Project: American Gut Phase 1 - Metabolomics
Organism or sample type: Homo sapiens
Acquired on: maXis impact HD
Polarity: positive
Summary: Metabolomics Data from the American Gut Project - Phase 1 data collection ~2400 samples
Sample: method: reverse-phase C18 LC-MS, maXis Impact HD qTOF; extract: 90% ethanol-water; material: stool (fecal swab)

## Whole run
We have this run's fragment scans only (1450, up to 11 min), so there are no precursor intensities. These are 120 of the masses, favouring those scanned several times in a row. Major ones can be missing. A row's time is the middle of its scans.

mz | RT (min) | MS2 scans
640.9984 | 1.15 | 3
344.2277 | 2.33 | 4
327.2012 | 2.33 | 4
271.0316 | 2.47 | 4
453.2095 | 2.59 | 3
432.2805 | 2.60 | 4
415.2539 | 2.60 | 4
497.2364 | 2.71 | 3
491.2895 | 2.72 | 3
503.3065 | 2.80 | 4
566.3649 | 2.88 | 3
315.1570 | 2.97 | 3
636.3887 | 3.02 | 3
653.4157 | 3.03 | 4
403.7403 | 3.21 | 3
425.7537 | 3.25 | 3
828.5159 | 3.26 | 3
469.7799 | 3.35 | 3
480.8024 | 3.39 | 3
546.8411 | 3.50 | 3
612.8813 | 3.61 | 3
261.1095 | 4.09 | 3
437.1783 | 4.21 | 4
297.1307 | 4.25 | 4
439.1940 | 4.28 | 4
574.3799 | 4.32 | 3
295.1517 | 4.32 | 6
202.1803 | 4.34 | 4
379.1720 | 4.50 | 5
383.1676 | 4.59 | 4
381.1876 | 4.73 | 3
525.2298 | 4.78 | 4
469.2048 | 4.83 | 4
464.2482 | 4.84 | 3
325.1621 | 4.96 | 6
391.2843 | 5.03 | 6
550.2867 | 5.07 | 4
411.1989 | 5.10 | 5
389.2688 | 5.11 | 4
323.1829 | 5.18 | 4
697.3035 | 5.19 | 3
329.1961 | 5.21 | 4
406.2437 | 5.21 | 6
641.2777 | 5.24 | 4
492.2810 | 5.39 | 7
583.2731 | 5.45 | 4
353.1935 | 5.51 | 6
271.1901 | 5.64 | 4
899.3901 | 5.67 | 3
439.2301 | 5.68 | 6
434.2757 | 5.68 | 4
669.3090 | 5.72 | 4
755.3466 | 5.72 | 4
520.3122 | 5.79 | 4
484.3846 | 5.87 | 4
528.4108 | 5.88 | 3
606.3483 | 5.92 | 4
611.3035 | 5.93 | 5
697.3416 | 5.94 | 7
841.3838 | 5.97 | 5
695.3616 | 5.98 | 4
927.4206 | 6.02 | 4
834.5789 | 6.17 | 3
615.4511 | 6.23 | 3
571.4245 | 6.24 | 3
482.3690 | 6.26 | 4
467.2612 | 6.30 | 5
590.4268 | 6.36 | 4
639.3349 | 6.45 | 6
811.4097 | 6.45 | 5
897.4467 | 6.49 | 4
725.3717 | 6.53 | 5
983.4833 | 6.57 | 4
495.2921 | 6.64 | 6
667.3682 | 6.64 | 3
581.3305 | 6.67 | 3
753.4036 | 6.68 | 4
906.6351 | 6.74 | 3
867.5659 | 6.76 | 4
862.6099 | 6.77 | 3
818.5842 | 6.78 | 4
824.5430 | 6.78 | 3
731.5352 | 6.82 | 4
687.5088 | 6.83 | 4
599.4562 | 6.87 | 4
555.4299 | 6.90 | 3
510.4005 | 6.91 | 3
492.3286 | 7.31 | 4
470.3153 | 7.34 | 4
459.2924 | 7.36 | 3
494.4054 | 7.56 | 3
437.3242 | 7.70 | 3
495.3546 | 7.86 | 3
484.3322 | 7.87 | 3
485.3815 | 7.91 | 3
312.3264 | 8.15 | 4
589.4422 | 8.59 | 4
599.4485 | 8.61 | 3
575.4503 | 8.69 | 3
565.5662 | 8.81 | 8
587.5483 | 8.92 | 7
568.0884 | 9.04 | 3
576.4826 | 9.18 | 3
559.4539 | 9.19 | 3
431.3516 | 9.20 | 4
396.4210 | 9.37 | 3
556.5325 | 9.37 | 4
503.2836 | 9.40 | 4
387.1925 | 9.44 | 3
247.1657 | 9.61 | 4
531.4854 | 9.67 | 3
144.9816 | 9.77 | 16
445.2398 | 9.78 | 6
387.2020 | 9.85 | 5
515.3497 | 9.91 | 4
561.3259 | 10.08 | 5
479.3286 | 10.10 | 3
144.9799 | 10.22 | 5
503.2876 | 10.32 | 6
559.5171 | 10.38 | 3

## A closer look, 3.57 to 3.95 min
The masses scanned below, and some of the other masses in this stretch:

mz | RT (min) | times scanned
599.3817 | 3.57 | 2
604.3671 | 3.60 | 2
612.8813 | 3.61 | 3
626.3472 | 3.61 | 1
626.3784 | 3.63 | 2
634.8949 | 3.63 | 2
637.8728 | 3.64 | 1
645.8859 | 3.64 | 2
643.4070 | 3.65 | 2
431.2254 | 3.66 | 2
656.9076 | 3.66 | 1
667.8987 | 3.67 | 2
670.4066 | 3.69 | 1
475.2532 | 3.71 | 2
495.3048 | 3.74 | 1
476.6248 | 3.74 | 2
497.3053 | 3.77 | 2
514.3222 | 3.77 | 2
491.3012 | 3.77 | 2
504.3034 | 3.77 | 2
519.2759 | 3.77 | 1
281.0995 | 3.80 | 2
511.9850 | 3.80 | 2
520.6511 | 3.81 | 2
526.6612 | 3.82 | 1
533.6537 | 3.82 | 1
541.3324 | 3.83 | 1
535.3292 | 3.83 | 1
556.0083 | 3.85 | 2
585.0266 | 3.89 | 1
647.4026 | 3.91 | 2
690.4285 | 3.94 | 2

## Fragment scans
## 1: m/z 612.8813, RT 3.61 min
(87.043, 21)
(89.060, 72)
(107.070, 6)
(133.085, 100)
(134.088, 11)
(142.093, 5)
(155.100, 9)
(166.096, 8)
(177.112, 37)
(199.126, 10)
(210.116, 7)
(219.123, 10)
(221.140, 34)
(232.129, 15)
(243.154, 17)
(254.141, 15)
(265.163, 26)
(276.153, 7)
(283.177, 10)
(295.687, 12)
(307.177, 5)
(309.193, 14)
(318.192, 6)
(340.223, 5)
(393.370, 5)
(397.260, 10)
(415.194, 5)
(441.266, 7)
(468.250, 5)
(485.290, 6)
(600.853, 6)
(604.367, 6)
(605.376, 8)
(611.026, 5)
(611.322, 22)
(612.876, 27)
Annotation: By mass alone: 107.070 C4H11O3+, 89.060 C4H9O2+. Often a marker: 89.060 (polyethylene glycol unit); isomers are possible.

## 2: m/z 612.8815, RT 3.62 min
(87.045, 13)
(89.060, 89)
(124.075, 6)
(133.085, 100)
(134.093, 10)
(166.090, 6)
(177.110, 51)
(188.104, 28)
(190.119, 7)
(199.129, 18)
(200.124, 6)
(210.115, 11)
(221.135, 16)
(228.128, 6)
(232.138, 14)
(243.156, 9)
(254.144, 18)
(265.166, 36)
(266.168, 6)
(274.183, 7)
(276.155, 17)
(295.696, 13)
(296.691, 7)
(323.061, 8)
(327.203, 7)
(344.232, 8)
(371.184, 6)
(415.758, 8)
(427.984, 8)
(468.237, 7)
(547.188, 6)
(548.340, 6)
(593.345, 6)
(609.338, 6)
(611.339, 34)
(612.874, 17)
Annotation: By mass alone: 89.060 C4H9O2+, 87.045 C4H7O2+. Often a marker: 89.060 (polyethylene glycol unit); isomers are possible.

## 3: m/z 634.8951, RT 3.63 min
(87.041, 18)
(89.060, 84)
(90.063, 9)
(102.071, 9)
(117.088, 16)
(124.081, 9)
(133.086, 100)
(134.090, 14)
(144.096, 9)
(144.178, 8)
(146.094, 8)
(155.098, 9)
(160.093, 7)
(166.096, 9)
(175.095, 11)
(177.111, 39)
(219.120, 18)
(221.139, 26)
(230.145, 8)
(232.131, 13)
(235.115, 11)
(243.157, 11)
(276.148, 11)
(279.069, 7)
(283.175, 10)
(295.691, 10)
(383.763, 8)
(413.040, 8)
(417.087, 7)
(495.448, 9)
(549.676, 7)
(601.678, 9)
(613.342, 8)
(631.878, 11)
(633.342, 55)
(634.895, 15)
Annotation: By mass alone: 133.086 C6H13O3+, 89.060 C4H9O2+. Often a marker: 133.086 (polyethylene glycol unit), 89.060 (polyethylene glycol unit); isomers are possible.

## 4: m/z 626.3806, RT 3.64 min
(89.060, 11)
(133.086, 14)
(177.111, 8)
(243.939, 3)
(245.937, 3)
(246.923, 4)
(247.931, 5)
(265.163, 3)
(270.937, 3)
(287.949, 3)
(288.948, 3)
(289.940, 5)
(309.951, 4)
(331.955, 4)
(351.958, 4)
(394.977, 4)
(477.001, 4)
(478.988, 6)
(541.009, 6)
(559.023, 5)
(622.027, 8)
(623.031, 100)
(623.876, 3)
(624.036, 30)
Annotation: By mass alone: 133.086 C6H13O3+, 89.060 C4H9O2+.

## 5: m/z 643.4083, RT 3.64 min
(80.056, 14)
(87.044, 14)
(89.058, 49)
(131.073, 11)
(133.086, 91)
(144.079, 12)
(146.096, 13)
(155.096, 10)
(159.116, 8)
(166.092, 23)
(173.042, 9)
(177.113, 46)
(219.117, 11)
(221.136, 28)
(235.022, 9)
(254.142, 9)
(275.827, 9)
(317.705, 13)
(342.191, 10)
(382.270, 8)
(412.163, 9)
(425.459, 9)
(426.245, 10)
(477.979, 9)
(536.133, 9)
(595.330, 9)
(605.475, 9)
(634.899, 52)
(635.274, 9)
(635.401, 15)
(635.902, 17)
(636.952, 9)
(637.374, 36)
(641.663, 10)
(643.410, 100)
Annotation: By mass alone: 159.116 C12H15+, 146.096 C10H12N+, 133.086 C6H13O3+, 87.044 C4H7O2+. Often a marker: 133.086 (polyethylene glycol unit); isomers are possible.

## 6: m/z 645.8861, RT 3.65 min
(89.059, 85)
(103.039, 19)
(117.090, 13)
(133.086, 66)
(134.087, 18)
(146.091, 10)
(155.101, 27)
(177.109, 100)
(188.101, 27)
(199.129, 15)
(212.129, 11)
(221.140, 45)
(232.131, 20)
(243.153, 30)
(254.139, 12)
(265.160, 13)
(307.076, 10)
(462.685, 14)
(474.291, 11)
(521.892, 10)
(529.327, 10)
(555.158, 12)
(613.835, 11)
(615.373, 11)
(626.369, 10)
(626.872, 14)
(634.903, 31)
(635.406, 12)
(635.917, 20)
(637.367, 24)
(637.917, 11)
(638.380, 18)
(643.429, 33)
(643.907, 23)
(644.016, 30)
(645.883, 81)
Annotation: By mass alone: 133.086 C6H13O3+, 103.039 C4H7O3+, 89.059 C4H9O2+. Often a marker: 133.086 (polyethylene glycol unit), 89.059 (polyethylene glycol unit); isomers are possible.

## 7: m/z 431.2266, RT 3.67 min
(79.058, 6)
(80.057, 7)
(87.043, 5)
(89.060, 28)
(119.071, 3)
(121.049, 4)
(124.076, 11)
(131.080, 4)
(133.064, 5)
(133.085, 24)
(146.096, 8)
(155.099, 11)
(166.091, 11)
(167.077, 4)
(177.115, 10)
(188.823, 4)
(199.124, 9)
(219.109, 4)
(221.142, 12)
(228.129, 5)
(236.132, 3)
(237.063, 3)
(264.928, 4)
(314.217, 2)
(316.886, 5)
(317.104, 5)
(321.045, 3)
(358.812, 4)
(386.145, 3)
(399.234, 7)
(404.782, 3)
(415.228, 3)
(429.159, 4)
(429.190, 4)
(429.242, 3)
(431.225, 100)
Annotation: Tentative composition C19H36NaO9+. Another ion of the same compound would help confirm this.

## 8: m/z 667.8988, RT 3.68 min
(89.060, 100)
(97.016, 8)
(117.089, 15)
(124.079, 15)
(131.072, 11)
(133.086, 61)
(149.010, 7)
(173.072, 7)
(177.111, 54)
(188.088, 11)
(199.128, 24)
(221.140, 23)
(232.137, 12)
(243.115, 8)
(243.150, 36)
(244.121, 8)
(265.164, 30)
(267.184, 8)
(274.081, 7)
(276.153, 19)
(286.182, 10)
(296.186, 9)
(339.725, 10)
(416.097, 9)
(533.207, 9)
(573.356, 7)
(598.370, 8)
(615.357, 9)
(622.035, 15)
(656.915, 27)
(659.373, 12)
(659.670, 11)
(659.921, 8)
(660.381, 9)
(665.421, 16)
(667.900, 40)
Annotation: By mass alone: 133.086 C6H13O3+, 89.060 C4H9O2+. Often a marker: 133.086 (polyethylene glycol unit), 89.060 (polyethylene glycol unit); isomers are possible.

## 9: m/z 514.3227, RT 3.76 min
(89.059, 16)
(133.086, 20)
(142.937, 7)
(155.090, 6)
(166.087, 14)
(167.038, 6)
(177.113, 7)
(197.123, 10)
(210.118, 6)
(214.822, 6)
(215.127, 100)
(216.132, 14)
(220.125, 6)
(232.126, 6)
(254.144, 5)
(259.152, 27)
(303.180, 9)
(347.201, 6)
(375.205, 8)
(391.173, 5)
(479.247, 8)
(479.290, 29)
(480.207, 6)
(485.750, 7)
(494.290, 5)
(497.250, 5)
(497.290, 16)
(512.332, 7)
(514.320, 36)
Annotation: C23H48NO11+; most likely C23H44O11 as [M+NH4]+. No structure assigned. This scan alone may not settle the call.
Assigned peaks:
89.059 = C4H9O2+
133.086 = C6H13O3+
166.087 = C9H12NO2+
215.127 = C11H19O4+
259.152 = C13H23O5+
514.320 = precursor
Possible structures for C23H44O11 [M+NH4]+ (probability):
O=C(O)CCCCCCCC(=O)OCCOCCOCCOCCOCCOCCOCCO (in silico), p=0.15
not listed, p=0.85

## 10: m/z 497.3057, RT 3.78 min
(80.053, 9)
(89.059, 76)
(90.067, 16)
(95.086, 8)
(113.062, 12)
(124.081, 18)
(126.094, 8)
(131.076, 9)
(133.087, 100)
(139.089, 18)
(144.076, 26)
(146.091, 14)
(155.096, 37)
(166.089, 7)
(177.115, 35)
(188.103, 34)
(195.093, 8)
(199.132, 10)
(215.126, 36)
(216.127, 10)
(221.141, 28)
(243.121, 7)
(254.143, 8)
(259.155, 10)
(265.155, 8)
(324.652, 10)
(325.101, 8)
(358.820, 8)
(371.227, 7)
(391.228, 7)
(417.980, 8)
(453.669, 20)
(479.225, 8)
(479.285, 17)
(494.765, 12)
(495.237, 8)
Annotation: By mass alone: 146.091 C5H12N3O2+, 144.076 C5H10N3O2+, 95.086 C7H11+, 89.059 C4H9O2+. Often a marker: 89.059 (polyethylene glycol unit); isomers are possible.

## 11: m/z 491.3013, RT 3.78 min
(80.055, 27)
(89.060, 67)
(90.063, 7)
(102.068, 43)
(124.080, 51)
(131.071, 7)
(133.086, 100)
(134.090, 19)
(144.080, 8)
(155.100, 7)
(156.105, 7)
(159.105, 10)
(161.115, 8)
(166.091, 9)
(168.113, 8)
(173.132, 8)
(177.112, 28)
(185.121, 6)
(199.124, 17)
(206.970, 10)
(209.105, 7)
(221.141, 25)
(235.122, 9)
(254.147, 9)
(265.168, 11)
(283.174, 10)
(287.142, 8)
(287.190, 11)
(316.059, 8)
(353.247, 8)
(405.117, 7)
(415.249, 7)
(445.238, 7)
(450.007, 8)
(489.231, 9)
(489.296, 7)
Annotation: Tentative composition C28H43O7+. Another ion of the same compound would help confirm this.
Assigned peaks:
131.071 = C6H11O3+
173.132 = C13H17+
283.174 = C12H27O7+
353.247 = C24H33O2+
415.249 = C25H35O5+ (loss of C3H8O2)

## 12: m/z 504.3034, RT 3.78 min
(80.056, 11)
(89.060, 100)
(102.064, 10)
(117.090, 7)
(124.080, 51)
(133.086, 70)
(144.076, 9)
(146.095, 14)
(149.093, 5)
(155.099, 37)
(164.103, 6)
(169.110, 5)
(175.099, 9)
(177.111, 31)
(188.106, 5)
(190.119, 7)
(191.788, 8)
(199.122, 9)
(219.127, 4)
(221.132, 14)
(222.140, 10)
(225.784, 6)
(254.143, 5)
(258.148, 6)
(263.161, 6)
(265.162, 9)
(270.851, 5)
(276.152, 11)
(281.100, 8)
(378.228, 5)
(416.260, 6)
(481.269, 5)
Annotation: Tentative composition C21H46NO12+. This scan alone may not settle the call.
Assigned peaks:
89.060 = C4H9O2+
117.090 = C6H13O2+
133.086 = C6H13O3+
188.106 = C12H14NO+
221.132 = C17H17+
258.148 = C16H20NO2+
276.152 = C20H20O+•

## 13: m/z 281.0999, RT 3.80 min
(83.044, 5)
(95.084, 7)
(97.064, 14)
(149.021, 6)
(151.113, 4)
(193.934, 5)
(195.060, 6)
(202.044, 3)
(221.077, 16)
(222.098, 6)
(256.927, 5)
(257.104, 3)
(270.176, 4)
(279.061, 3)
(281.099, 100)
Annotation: Tentative composition C12H18NaO6+.

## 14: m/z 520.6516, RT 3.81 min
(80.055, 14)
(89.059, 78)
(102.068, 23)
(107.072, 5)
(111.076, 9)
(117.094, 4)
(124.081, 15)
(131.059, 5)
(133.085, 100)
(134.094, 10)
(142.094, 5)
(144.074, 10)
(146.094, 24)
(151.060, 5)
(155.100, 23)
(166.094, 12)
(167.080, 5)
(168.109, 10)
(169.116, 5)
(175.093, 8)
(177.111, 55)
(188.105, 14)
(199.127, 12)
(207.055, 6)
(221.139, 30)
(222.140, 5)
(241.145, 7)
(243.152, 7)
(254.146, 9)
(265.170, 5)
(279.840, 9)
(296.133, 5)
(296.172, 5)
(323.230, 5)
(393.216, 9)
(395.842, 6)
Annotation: By mass alone: 131.059 C8H7N2+, 89.059 C4H9O2+. Often a marker: 89.059 (polyethylene glycol unit); isomers are possible.

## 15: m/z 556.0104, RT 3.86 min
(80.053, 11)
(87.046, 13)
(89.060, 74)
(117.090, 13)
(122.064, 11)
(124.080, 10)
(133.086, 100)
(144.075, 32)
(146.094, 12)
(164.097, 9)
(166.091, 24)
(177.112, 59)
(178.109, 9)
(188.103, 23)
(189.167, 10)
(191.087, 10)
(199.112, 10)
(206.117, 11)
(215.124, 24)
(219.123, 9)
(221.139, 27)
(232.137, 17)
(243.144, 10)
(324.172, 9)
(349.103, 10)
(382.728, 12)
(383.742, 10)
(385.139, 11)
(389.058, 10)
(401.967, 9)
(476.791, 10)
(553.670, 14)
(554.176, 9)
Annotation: By mass alone: 133.086 C6H13O3+, 89.060 C4H9O2+. Often a marker: 133.086 (polyethylene glycol unit), 89.060 (polyethylene glycol unit); isomers are possible.

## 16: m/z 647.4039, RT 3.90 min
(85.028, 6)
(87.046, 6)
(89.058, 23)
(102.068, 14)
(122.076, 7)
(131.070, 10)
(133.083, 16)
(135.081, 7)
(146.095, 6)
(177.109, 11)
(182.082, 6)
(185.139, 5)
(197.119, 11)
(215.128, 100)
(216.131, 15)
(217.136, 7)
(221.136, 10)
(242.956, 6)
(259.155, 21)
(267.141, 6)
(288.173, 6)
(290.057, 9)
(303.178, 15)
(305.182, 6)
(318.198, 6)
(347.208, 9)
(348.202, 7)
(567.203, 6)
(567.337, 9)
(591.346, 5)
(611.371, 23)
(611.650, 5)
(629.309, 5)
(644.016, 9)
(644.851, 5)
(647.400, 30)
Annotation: By mass alone: 135.081 C9H11O+, 85.028 C4H5O2+.

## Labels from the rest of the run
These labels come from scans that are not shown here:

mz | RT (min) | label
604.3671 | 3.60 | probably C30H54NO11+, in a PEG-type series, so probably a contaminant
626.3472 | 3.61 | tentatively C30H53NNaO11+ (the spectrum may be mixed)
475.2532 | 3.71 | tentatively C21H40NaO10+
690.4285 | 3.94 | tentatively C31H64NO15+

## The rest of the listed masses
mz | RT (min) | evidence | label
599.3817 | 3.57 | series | likely an ethoxylated polymer, in a series with steps of C2H4O
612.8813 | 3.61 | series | likely an ethoxylated polymer, in a series with steps of C2H4O
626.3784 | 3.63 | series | likely an ethoxylated polymer, in a series with steps of C2H4O
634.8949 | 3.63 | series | likely an ethoxylated polymer, in a series with steps of C2H4O
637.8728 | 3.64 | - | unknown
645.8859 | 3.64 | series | likely an ethoxylated polymer, in a series with steps of C2H4O
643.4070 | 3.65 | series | likely an ethoxylated polymer, in a series with steps of C2H4O
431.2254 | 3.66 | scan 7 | tentatively C19H36NaO9+
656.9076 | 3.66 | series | likely an ethoxylated polymer, in a series with steps of C2H4O
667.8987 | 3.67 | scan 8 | unknown
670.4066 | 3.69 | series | likely an ethoxylated polymer, in a series with steps of C2H4O
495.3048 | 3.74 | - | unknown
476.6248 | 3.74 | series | likely an ethoxylated polymer, in a series with steps of C2H4O
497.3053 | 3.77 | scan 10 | unknown
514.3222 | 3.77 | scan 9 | probably C23H44O11 [M+NH4]+
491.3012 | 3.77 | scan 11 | tentatively C28H43O7+, in a PEG-type series, so probably a contaminant
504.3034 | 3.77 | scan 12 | tentatively C21H46NO12+, in a PEG-type series, so probably a contaminant
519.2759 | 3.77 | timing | probably [M+Na]+ of the molecule that gives 514.3222 (C23H44O11)
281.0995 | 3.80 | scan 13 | tentatively C12H18NaO6+
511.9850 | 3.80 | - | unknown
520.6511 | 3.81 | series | likely an ethoxylated polymer, in a series with steps of C2H4O
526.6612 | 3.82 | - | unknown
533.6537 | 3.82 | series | likely an ethoxylated polymer, in a series with steps of C2H4O
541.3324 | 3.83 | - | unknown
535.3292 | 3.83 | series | likely an ethoxylated polymer, in a series with steps of C2H4O
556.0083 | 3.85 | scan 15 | unknown
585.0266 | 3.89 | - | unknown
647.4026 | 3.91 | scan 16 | unknown

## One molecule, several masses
- At 3.77 min, 2 masses probably come from one molecule, C23H44O11: 514.3222 [M+NH4]+ and 519.2759 [M+Na]+.